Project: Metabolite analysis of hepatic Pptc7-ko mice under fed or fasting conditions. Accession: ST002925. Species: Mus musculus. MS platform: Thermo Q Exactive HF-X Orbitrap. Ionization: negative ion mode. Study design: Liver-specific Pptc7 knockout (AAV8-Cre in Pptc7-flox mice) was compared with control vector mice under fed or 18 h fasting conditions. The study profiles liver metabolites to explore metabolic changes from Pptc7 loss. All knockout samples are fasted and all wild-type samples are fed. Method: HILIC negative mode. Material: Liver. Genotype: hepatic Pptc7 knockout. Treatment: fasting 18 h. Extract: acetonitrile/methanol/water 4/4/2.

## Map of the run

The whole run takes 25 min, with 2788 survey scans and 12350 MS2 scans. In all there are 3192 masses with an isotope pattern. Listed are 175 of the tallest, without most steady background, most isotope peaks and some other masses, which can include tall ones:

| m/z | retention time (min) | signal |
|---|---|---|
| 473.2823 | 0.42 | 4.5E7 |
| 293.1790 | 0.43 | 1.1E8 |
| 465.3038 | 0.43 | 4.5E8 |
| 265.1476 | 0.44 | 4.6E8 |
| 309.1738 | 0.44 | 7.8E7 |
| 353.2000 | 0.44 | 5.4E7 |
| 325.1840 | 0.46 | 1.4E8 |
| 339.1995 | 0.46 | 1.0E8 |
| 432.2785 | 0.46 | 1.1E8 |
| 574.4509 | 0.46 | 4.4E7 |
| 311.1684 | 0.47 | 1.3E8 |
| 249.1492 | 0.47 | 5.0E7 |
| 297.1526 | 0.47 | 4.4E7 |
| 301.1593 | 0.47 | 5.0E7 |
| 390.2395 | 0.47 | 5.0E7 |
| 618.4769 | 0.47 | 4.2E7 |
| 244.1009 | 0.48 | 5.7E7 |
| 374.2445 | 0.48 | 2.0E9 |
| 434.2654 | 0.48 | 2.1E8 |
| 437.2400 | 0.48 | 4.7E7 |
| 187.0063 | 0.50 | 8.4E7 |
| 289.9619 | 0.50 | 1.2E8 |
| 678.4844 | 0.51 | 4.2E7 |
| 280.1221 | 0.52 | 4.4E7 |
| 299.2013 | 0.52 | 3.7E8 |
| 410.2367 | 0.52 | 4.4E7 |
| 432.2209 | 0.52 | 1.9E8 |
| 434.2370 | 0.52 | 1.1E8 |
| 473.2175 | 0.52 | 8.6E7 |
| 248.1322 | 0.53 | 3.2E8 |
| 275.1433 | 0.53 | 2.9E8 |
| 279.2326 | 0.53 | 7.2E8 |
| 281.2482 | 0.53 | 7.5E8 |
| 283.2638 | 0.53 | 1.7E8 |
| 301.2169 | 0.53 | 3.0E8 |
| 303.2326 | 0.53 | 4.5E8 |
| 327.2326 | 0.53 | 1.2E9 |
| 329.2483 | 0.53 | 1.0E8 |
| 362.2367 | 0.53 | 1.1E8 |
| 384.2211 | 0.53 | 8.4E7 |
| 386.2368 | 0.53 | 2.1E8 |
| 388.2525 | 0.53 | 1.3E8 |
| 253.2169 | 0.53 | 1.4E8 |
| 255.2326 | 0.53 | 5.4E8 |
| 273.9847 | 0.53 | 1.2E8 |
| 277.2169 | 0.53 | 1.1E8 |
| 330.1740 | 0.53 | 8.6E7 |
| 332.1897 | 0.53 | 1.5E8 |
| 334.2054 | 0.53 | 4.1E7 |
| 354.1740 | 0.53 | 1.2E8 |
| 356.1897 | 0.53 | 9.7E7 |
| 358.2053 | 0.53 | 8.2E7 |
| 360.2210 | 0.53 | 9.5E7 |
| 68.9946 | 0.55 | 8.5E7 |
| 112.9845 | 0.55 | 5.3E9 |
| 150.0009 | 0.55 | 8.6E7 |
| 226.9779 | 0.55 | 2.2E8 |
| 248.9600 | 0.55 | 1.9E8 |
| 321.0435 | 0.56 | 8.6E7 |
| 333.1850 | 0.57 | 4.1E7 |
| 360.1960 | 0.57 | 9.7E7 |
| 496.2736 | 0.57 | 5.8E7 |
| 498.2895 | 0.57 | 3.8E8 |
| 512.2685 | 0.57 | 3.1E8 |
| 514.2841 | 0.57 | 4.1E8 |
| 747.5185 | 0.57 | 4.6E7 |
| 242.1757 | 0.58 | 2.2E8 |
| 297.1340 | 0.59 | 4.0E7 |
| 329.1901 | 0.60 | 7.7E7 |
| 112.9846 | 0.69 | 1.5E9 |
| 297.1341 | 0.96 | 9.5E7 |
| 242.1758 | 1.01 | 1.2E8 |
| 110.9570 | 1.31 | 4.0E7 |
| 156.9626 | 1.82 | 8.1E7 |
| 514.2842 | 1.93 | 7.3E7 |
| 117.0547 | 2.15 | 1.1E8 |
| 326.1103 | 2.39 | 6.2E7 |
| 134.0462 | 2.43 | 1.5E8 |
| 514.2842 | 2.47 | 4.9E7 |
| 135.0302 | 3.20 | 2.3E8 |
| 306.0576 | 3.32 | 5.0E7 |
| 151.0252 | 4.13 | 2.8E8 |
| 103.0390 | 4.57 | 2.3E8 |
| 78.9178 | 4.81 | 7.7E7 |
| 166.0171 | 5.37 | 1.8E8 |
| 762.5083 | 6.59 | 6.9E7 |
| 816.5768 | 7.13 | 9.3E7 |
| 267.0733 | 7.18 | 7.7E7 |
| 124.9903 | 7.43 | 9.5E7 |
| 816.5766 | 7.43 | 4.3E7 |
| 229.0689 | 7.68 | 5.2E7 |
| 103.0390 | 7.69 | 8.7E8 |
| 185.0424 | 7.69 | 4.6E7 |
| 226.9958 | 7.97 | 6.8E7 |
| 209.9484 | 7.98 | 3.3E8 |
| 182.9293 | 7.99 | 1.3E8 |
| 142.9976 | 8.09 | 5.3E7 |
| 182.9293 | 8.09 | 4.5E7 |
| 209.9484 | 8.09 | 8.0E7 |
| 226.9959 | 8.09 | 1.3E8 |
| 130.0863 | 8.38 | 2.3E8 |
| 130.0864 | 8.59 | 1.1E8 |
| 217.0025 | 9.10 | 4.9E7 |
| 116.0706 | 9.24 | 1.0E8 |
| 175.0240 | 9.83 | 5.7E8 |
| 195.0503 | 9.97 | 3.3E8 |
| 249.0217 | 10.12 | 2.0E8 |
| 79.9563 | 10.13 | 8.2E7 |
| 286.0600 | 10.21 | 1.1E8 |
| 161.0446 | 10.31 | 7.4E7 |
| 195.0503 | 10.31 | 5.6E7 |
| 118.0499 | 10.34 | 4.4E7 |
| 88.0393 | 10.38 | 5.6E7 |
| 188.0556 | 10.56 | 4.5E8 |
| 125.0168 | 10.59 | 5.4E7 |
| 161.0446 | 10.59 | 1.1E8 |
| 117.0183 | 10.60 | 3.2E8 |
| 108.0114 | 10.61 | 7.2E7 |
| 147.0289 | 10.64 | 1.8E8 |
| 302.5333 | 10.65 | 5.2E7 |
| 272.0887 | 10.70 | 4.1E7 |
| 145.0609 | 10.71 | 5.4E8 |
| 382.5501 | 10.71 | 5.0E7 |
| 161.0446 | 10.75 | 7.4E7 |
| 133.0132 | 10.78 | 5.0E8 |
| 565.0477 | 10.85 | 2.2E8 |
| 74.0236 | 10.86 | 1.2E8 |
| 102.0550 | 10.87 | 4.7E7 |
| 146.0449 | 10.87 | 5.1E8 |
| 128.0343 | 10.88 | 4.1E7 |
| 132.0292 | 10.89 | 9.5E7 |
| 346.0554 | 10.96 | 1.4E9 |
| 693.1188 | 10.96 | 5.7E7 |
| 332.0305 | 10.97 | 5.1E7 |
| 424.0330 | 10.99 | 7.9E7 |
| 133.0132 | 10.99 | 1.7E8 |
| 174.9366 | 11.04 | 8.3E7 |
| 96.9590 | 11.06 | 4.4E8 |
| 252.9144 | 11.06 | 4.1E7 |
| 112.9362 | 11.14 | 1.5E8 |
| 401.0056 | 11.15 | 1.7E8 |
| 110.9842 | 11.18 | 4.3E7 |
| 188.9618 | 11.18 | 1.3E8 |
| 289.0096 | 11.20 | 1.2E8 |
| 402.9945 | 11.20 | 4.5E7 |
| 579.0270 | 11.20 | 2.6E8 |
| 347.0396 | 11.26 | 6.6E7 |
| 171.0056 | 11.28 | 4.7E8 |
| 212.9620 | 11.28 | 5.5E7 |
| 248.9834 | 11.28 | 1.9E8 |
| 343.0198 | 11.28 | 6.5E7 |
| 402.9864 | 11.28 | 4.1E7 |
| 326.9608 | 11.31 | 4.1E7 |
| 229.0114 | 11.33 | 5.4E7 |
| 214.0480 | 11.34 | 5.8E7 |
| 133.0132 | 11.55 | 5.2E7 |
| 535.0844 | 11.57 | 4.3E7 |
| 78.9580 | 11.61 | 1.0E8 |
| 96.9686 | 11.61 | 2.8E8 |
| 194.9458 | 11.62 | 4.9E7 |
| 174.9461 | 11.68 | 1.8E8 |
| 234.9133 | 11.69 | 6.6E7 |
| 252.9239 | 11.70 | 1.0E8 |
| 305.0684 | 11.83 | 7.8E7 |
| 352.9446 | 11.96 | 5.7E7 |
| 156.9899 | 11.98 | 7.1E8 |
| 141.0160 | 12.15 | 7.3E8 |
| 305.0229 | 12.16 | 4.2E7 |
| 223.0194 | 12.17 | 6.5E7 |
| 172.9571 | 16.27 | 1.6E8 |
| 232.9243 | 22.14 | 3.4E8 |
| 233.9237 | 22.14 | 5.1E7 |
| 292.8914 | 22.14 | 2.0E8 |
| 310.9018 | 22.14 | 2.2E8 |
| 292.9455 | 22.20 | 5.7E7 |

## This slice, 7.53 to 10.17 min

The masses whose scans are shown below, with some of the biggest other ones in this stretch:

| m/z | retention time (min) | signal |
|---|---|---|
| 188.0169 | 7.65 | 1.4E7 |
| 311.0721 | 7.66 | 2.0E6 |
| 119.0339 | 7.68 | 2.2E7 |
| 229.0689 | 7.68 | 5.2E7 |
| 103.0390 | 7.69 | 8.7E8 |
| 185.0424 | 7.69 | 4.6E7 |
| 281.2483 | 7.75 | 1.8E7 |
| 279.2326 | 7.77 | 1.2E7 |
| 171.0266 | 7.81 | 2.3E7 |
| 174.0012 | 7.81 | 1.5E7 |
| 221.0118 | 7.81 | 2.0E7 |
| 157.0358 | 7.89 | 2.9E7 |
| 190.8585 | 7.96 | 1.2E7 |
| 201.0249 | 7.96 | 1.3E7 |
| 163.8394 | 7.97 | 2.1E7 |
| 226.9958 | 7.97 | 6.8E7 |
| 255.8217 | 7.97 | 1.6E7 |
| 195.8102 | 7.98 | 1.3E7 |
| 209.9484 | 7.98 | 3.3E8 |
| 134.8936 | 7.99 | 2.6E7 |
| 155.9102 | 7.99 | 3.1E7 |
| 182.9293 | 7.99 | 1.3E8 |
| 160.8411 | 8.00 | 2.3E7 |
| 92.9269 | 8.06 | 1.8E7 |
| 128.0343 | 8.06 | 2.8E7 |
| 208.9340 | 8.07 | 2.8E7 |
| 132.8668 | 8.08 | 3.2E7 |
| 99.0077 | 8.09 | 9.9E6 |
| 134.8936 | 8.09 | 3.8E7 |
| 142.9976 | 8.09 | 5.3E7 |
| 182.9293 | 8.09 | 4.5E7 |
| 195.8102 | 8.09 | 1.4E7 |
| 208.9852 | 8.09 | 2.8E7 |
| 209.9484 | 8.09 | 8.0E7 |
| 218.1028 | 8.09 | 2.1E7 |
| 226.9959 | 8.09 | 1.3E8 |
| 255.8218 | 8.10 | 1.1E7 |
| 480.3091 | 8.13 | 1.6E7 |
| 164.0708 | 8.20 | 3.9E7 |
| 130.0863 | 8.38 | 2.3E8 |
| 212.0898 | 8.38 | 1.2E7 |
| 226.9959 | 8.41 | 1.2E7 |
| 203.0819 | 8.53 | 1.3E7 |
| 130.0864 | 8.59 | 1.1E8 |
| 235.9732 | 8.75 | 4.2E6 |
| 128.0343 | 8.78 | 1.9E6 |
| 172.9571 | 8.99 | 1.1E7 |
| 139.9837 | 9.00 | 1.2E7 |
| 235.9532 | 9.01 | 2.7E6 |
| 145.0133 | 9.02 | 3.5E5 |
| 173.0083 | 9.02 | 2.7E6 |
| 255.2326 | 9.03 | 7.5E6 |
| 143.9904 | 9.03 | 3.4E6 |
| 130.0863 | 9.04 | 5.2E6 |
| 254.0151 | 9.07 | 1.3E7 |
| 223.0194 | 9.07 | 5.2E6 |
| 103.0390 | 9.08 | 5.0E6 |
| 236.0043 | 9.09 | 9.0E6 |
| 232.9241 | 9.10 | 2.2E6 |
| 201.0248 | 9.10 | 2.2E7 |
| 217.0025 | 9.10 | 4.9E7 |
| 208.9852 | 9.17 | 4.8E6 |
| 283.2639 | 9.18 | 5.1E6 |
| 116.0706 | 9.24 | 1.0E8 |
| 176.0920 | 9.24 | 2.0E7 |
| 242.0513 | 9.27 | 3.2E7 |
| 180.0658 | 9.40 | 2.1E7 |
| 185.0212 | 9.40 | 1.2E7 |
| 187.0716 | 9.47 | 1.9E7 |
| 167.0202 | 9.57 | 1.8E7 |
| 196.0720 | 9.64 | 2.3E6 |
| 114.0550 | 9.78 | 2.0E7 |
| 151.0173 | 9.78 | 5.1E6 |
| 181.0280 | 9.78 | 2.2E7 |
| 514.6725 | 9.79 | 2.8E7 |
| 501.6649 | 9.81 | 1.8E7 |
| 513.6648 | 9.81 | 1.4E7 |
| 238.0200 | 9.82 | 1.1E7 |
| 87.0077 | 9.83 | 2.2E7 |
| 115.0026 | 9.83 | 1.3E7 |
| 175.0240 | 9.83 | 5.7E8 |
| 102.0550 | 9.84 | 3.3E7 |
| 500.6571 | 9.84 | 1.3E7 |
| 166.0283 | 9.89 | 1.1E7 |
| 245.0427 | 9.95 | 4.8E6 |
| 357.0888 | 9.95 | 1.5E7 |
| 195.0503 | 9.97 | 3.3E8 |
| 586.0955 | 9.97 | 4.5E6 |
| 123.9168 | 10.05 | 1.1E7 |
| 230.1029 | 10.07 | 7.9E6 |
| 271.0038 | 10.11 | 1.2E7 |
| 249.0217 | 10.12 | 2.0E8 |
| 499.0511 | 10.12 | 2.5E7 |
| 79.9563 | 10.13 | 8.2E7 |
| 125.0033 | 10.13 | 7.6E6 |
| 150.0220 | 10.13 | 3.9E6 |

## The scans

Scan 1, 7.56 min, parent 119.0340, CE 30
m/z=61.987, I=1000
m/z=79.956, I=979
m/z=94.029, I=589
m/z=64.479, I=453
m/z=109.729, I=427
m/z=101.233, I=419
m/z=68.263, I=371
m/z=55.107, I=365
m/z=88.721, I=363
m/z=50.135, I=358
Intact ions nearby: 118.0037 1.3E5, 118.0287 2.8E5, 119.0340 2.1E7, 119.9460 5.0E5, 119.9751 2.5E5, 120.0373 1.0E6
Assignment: Best ion formula, uncertain: C4H7O4-. This scan alone may not settle the call. Some main peaks are unassigned, so the spectrum may be mixed.

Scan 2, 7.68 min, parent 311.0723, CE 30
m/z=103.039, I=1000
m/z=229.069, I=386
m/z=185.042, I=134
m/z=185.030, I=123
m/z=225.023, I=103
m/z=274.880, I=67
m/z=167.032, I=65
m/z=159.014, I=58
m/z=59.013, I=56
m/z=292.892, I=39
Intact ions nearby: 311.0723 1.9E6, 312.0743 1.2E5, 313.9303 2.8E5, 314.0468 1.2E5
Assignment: No annotation.

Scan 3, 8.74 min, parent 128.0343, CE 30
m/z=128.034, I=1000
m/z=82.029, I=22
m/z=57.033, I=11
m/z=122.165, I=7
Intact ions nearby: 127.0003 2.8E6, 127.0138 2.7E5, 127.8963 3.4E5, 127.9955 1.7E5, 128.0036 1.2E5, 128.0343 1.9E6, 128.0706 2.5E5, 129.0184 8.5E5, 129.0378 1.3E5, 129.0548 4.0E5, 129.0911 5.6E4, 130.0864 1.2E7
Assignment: Ion formula C5H6NO3-; adduct and structure open. Class: Carboxylic acids and derivatives. This scan alone may not settle the call.

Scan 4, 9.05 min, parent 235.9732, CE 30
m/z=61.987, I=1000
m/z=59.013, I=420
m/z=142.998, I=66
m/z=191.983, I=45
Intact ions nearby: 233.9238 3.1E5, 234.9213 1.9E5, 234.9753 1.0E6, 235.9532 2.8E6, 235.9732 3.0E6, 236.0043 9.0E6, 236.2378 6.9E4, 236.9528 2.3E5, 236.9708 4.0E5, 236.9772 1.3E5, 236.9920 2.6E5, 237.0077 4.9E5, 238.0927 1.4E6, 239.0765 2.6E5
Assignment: Likely salt cluster ion: C4H8NO6PK-. The spectrum may be mixed.

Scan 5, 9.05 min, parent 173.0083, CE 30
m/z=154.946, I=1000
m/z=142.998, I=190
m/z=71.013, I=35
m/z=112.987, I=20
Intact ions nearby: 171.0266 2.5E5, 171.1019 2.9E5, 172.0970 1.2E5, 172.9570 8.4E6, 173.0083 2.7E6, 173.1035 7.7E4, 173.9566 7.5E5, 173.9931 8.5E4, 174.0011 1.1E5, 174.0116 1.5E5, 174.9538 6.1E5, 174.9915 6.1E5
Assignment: Ion formula C6H5O6-; adduct and structure open. This scan alone may not settle the call. Some main peaks are unassigned, so the spectrum may be mixed. The spectrum may be mixed.

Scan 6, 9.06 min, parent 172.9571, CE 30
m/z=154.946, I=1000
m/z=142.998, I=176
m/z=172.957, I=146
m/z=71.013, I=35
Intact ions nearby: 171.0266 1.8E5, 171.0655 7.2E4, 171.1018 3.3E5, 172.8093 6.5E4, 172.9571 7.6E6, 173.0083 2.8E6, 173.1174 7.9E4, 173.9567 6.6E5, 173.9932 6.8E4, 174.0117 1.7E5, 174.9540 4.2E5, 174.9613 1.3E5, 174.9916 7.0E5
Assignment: Likely inorganic or metal-containing ion.

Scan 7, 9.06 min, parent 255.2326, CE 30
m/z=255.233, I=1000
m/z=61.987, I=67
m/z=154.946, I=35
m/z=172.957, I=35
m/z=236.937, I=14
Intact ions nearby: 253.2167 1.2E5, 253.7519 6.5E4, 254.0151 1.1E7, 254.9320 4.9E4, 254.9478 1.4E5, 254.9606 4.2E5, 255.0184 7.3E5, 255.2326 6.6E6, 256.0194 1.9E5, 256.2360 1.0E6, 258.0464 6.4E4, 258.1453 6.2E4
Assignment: Ion formula C16H31O2-; adduct and structure open.

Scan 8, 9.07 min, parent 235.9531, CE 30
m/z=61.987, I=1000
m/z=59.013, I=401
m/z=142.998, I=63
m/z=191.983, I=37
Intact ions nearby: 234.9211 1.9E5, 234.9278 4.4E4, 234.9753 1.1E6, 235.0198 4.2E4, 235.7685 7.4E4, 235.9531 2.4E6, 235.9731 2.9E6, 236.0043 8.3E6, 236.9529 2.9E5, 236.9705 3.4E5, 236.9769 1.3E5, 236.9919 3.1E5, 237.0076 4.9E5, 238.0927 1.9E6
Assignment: Likely inorganic or metal-containing ion. The spectrum may be mixed.

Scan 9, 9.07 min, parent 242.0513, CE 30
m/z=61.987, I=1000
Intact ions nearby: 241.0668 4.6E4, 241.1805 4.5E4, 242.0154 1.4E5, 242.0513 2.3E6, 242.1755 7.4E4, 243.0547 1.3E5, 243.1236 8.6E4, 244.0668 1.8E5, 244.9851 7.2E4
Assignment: Best ion formula, uncertain: C6H12NO9-. This scan alone may not settle the call.

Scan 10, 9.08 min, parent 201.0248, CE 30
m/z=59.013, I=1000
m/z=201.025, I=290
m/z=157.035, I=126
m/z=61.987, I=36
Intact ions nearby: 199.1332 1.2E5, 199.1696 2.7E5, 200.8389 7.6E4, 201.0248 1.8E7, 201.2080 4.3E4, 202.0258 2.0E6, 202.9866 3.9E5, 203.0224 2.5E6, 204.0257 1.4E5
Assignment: Neutral losses: CO2 to 157.035.

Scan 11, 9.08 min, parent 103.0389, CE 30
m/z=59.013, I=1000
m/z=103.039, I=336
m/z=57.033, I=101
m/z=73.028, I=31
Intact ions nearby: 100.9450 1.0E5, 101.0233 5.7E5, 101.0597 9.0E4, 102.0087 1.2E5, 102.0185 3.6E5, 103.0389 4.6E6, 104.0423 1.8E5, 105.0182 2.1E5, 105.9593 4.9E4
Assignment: Neutral losses: CH2O2 to 57.033.

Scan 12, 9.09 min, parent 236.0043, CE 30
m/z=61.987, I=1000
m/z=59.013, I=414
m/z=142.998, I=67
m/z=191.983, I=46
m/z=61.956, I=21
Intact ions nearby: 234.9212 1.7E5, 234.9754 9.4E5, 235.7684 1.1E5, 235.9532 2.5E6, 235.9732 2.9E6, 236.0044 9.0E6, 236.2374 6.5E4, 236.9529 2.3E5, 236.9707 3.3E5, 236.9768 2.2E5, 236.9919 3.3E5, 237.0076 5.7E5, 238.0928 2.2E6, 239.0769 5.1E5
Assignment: Candidate ion formulas, none certain: C6H6NO9-, score 0.75; C7H10NO4S2-, score 0.25.

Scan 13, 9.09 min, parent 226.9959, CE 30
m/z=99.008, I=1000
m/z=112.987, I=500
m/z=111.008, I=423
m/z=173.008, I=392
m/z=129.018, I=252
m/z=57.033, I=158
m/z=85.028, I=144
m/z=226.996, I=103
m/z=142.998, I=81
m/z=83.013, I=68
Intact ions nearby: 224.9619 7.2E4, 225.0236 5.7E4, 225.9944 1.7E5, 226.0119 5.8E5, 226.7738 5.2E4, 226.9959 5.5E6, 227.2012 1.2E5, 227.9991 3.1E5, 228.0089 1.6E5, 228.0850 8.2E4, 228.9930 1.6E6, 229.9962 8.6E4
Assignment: Fragments: 173.008 C6H5O6-, 112.987 C4HO4-, 111.008 C5H3O3-, 99.008 C4H3O3-. C6H8ClO7-; most likely C6H9ClO7 as [M-H]-. No structure assigned.
Chance of each structure: O=C1OC(C(O)CO)C2(O)OC12O as [M+Cl]- (0.08) | 5-[(1S)-1,2-dihydroxyethyl]-4-hydroperoxyoxolane-2,3-dione, O=C1OC(C(O)CO)C(OO)C1=O as [M+Cl]- (0.07) | 5-[(1S)-1,2-dihydroxyethyl]-3,3-dihydroxyoxolane-2,4-dione, O=C1OC(C(O)CO)C(=O)C1(O)O as [M+Cl]- (0.06) | O=C(O)C(O)C(O)C(Cl)C(O)C(=O)O as [M-H]- (in silico) (0.04) | none of these (0.75)

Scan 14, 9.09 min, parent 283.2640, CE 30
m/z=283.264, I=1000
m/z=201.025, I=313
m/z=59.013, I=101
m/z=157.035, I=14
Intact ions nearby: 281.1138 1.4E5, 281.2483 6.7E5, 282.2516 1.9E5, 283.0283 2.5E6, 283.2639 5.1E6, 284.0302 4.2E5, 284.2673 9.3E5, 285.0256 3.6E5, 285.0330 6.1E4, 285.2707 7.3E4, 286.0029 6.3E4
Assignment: Best ion formula, uncertain: C18H35O2-.

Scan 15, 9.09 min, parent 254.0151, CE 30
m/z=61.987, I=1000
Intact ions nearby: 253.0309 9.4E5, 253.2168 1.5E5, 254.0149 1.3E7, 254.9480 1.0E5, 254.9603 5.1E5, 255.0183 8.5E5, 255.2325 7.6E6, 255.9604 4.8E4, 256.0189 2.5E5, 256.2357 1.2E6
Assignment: Best ion formula, uncertain: C6H8NO10-.

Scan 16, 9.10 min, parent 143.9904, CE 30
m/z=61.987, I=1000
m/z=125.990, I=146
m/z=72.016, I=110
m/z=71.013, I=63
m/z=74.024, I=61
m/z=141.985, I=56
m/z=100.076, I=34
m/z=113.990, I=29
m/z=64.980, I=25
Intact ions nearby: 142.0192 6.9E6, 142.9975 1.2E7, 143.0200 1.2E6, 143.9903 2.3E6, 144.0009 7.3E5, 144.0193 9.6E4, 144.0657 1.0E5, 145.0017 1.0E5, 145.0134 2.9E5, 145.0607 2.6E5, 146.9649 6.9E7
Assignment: Not annotated.

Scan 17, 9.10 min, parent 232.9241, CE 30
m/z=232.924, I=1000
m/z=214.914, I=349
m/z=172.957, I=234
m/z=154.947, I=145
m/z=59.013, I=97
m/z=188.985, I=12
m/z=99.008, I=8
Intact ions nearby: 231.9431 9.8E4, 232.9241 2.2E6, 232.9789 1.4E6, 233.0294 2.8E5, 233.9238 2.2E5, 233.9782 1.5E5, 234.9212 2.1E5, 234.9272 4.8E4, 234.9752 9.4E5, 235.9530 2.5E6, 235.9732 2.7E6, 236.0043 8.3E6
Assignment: Likely inorganic or metal-containing ion.

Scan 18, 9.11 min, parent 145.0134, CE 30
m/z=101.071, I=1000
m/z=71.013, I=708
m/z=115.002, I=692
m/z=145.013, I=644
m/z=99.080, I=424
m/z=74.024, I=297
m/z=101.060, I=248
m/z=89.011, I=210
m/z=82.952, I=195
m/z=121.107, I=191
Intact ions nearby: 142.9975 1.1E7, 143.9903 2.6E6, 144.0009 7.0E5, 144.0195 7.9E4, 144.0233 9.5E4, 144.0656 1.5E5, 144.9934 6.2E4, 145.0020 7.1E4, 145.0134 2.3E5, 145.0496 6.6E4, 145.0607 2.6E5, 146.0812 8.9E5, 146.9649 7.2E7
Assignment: Neutral losses: CH2O to 115.002, C2H2O3 to 71.013. The spectrum may be mixed.

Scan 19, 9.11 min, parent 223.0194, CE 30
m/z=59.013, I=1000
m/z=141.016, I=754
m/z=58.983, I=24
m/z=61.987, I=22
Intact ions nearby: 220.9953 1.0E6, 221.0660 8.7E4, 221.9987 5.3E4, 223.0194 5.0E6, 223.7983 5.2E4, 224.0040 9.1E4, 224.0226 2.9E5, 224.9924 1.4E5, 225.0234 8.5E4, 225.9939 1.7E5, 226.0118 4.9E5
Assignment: Likely salt cluster ion: C6H9O6Na2-.

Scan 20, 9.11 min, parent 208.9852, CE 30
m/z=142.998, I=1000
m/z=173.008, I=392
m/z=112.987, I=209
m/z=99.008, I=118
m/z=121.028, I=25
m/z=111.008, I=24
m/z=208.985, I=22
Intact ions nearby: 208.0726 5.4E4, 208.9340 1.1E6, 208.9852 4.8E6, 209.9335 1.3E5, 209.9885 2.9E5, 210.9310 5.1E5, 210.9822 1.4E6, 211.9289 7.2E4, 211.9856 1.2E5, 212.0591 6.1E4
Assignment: Likely Dehydroascorbic acid, O=C1OC(C(O)CO)C(=O)C1=O (C6H6O6, [M+Cl]-).
Chance of each structure for C6H6O6 [M+Cl]-: Dehydroascorbic acid, O=C1OC(C(O)CO)C(=O)C1=O (0.80) | none of these (0.20)

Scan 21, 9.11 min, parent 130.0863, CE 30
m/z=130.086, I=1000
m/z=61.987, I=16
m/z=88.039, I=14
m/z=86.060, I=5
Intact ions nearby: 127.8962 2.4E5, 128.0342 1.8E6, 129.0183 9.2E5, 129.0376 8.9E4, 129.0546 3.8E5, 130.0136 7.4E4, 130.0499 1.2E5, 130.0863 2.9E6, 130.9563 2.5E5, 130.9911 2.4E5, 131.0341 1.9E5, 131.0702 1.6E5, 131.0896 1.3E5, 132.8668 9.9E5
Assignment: Ion formula C6H12NO2-; adduct and structure open. Class: Carboxylic acids and derivatives.

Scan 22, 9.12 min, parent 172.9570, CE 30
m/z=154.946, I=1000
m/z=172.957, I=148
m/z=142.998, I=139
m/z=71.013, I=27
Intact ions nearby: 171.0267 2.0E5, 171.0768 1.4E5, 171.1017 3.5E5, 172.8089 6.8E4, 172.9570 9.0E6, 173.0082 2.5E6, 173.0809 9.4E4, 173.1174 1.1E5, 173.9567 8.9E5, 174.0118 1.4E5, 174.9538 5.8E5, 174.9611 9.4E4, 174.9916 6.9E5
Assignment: Likely inorganic or metal-containing ion.

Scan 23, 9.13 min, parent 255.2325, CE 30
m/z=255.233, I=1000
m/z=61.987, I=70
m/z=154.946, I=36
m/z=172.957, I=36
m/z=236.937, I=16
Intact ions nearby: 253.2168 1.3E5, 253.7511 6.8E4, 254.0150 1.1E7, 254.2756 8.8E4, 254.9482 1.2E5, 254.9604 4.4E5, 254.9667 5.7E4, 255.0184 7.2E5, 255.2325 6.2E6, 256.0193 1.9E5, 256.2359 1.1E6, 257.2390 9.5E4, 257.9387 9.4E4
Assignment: Ion formula C16H31O2-; adduct and structure open.

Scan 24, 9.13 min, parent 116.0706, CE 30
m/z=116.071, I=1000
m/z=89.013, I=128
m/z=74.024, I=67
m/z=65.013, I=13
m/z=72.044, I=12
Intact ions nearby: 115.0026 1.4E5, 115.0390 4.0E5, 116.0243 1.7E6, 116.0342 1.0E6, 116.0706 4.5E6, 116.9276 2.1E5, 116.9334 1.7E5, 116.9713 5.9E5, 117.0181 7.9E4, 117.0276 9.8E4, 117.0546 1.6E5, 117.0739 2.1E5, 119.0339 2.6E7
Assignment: Peaks explained: 74.024 C2H4NO2-, 72.044 C3H6NO-. Best ion formula, uncertain: C5H10NO2-.

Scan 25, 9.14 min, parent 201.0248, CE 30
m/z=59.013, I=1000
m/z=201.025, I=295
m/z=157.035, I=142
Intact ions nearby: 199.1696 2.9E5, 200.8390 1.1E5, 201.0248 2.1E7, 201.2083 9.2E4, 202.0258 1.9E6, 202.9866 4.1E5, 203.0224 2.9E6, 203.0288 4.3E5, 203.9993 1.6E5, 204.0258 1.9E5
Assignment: Neutral losses: CO2 to 157.035.

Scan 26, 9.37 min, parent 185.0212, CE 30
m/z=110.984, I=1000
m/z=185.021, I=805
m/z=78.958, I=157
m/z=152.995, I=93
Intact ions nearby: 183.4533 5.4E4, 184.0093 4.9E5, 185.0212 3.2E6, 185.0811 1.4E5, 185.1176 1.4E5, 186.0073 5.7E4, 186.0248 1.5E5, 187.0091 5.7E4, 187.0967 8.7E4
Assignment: Ion formula C4H10O6P-; adduct and structure open. Class: Organic phosphoric acids and derivatives.

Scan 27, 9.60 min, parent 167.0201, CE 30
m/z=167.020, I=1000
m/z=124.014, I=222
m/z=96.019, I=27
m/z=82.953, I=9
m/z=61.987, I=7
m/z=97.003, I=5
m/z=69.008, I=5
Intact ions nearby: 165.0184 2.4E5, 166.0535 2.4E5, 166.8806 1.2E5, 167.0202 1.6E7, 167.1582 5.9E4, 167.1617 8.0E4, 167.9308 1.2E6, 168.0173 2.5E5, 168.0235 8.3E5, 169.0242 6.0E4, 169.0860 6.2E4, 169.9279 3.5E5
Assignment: [M-H]- of C5H4N4O3: Uric acid, O=c1[nH]c(=O)c2[nH]c(O)nc2[nH]1. Class: Imidazopyrimidines.
Chance of each structure for C5H4N4O3 [M-H]-: Uric acid, O=c1[nH]c(=O)c2[nH]c(O)nc2[nH]1 (0.96) | none of these (0.04)

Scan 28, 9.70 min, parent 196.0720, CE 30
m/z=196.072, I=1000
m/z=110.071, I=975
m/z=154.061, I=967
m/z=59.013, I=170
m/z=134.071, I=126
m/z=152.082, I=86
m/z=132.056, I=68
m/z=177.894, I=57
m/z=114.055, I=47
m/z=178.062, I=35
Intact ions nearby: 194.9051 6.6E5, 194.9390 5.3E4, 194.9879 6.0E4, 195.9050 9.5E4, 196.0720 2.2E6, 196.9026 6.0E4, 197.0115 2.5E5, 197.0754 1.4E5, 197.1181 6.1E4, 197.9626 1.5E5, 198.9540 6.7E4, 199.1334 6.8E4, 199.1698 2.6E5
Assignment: Assigned ions: 154.061 C6H8N3O2-, 110.071 C5H8N3-. Neutral formula C8H11N3O3 ([M-H]-); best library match N-Acetylhistidine, SMILES CC(=O)NC(Cc1cnc[nH]1)C(=O)O.

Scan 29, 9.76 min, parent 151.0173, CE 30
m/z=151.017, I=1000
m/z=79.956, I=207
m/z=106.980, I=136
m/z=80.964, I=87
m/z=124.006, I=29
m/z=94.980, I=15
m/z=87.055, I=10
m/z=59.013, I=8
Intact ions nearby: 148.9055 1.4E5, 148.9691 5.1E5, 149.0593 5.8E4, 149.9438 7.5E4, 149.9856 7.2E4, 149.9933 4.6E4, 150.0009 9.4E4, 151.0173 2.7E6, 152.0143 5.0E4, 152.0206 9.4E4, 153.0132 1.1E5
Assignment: Fragments: 124.006 C2H6NO3S-, 106.980 C2H3O3S-, 80.964 HO3S-. C3H7N2O3S-; most likely C3H8N2O3S as [M-H]-. No structure assigned. Class: Organic sulfonic acids and derivatives.
Chance of each structure for C3H8N2O3S [M-H]-: NC=NCCS(=O)(=O)O (in silico) (0.11) | C=NNCCS(=O)(=O)O (in silico) (0.10) | none of these (0.79)

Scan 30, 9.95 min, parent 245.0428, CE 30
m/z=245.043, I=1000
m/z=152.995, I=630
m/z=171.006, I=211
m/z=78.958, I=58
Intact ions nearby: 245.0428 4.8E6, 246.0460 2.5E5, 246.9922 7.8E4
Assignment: Ion formula C6H14O8P-; adduct and structure open.

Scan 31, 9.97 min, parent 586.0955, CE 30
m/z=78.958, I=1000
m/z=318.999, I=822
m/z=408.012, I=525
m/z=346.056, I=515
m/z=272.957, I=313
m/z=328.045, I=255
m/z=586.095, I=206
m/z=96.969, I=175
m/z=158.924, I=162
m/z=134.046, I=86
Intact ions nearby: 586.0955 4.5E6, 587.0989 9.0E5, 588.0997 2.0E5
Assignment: Peaks explained: 134.046 C5H4N5-, 96.969 H2O4P-, 78.958 O3P-. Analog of Adenosine 5'-diphosphoribose (Nc1ncnc2c1ncn2C1OC(COP(=O)(O)OP(=O)(O)OCC2OC(O)C(O)C2O)C(O)C1O); mass difference +28.0313, +C2H4. (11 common, 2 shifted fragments) Formula C17H27N5O14P2, [M-H]-. The link is tentative.

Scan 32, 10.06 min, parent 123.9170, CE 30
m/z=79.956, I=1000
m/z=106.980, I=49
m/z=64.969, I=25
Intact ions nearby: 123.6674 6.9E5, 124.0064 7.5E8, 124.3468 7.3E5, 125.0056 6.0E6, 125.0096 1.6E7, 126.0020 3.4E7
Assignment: Likely inorganic or metal-containing ion. The spectrum may be mixed.

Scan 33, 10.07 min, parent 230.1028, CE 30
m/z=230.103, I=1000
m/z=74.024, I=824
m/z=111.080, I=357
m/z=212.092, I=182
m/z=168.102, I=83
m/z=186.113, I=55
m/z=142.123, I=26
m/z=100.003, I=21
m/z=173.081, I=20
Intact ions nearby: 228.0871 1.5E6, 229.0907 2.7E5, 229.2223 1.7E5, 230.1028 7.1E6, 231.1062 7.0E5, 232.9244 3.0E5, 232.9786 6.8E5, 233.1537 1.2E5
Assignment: Fragment formulas: 212.092 C10H14NO4-, 111.080 C7H11O-, 74.024 C2H4NO2-. [M-H]-, C10H17NO5, O=C(O)CCCCCCC(O)=NCC(=O)O, Suberyl glycine [level 2]. Class: Organic acids and derivatives > Carboxylic acids and derivatives.

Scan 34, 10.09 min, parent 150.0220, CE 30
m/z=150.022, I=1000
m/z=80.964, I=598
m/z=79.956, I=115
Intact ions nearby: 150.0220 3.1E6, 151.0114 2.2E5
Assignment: C4H8NO3S-; most likely C4H9NO3S as [M-H]-. No structure assigned. Class: Organic sulfonic acids and derivatives.
Chance of each structure for C4H9NO3S [M-H]-: 2-(ethylideneamino)ethanesulfonic acid, CC=NCCS(=O)(=O)O (0.23) | 1-(ethenylamino)ethanesulfonic acid, C=CNC(C)S(=O)(=O)O (0.21) | pyrrolidine-2-sulfonic acid, O=S(=O)(O)C1CCCN1 (0.07) | none of these (0.49)

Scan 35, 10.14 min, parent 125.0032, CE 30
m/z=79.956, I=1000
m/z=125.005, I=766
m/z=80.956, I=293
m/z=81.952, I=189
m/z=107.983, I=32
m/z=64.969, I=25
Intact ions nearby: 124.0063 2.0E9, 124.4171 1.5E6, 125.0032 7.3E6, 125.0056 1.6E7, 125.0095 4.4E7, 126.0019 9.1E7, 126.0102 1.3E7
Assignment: Likely inorganic or metal-containing ion. The spectrum may be mixed.

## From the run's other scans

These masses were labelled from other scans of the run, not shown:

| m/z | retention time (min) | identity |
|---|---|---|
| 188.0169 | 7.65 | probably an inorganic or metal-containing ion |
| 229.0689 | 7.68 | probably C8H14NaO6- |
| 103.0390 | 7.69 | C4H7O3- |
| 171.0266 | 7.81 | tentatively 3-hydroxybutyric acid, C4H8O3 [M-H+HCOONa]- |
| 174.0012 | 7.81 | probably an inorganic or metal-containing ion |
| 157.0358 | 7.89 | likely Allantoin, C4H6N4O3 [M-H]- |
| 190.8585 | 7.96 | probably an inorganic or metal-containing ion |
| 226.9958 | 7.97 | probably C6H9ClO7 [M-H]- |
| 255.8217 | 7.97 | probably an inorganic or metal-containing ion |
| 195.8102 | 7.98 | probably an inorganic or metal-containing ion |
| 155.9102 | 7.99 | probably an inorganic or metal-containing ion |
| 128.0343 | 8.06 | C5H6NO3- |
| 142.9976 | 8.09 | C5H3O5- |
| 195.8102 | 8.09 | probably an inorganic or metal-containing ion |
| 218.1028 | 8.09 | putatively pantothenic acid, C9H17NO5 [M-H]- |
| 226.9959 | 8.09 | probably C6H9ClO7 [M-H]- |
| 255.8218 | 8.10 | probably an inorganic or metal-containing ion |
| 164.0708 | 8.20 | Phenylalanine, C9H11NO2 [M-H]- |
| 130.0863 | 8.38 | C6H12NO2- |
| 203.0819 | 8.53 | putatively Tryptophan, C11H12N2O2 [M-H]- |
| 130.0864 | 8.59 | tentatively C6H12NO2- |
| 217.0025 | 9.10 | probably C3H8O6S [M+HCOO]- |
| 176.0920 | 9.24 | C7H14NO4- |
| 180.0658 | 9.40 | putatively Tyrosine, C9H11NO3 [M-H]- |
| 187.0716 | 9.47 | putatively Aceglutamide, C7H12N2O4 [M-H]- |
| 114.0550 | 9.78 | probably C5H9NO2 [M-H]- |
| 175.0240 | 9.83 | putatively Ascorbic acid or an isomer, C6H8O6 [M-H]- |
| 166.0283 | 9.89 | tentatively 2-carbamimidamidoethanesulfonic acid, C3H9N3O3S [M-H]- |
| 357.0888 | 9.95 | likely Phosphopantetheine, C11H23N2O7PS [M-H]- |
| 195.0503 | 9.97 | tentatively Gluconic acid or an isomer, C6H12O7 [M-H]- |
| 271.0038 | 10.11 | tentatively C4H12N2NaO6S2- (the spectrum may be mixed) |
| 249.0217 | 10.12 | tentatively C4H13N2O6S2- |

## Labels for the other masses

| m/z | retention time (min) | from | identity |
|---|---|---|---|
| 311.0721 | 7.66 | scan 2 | unlabelled |
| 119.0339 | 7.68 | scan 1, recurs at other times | tentatively C4H7O4- (the spectrum may be mixed) (perhaps background, or a peak's tail) |
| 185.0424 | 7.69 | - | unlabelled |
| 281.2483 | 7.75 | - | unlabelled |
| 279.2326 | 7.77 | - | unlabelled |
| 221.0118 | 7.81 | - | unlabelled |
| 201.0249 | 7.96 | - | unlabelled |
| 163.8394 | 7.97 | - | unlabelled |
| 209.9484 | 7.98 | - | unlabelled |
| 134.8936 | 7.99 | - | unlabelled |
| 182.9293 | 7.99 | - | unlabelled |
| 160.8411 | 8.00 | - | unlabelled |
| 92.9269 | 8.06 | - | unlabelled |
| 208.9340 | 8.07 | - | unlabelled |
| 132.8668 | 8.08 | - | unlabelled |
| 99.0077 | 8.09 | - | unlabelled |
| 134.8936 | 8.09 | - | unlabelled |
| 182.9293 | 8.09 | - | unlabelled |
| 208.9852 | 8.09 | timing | probably [M-H-H2O]- of the molecule that gives 226.9959 (C6H9ClO7) |
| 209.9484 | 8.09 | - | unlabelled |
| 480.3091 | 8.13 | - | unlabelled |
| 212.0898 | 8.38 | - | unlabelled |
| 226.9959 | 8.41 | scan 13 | probably C6H9ClO7 [M-H]- |
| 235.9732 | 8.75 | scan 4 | probably a salt cluster ion |
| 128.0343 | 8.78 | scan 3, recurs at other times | probably C5H6NO3- (perhaps background, or a peak's tail) |
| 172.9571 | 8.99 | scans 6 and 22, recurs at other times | probably an inorganic or metal-containing ion (perhaps background, or a peak's tail) |
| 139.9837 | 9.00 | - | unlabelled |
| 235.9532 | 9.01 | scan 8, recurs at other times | probably an inorganic or metal-containing ion (perhaps background, or a peak's tail) |
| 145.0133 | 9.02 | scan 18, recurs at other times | unlabelled (perhaps background, or a peak's tail) |
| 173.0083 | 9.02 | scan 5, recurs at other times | probably C6H5O6- (the spectrum may be mixed) (perhaps background, or a peak's tail) |
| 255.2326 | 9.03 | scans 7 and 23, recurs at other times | probably C16H31O2- (perhaps background, or a peak's tail) |
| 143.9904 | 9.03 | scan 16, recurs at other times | unlabelled (perhaps background, or a peak's tail) |
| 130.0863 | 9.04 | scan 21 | C6H12NO2- |
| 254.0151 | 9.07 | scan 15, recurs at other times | tentatively C6H8NO10- (perhaps background, or a peak's tail) |
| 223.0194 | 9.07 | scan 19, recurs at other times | probably a salt cluster ion (perhaps background, or a peak's tail) |
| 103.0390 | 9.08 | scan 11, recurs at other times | unlabelled (perhaps background, or a peak's tail) |
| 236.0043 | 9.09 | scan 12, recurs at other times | unlabelled (perhaps background, or a peak's tail) |
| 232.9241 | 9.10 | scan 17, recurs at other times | probably an inorganic or metal-containing ion (perhaps background, or a peak's tail) |
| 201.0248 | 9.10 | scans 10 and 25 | unlabelled |
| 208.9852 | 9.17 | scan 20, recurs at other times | likely Dehydroascorbic acid, C6H6O6 [M+Cl]- (perhaps background, or a peak's tail) |
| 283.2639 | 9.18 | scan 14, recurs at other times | tentatively C18H35O2- (perhaps background, or a peak's tail) |
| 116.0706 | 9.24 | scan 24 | tentatively C5H10NO2- |
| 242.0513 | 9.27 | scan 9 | tentatively C6H12NO9- |
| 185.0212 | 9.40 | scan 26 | C4H10O6P- |
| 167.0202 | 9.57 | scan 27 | Uric acid, C5H4N4O3 [M-H]- |
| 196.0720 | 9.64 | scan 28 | putatively N-Acetylhistidine, C8H11N3O3 [M-H]- |
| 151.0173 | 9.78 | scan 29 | probably C3H8N2O3S [M-H]- |
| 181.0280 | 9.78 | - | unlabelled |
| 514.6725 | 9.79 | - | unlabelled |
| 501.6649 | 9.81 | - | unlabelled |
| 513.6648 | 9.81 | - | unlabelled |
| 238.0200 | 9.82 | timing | probably [M+NO3]- of the molecule that gives 175.0240 (putatively Ascorbic acid or an isomer) |
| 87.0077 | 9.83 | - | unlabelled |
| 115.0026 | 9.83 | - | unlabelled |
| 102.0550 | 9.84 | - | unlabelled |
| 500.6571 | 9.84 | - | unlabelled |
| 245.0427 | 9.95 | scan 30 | C6H14O8P- |
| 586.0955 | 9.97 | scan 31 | probably C17H27N5O14P2 [M-H]- |
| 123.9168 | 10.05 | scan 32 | probably an inorganic or metal-containing ion |
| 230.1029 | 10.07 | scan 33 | putatively Suberyl glycine, C10H17NO5 [M-H]- |
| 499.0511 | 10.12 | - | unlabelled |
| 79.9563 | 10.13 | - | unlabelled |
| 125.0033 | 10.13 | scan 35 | probably an inorganic or metal-containing ion |
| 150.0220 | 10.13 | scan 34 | probably C4H9NO3S [M-H]- |

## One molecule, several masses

- At 8.09 min, 2 masses probably come from one molecule, C6H9ClO7: 226.9959 [M-H]- and 208.9852 [M-H-H2O]-.
- At 9.83 min, 2 masses probably come from one molecule, putatively Ascorbic acid or an isomer (C6H8O6): 175.0240 [M-H]- and 238.0200 [M+NO3]-.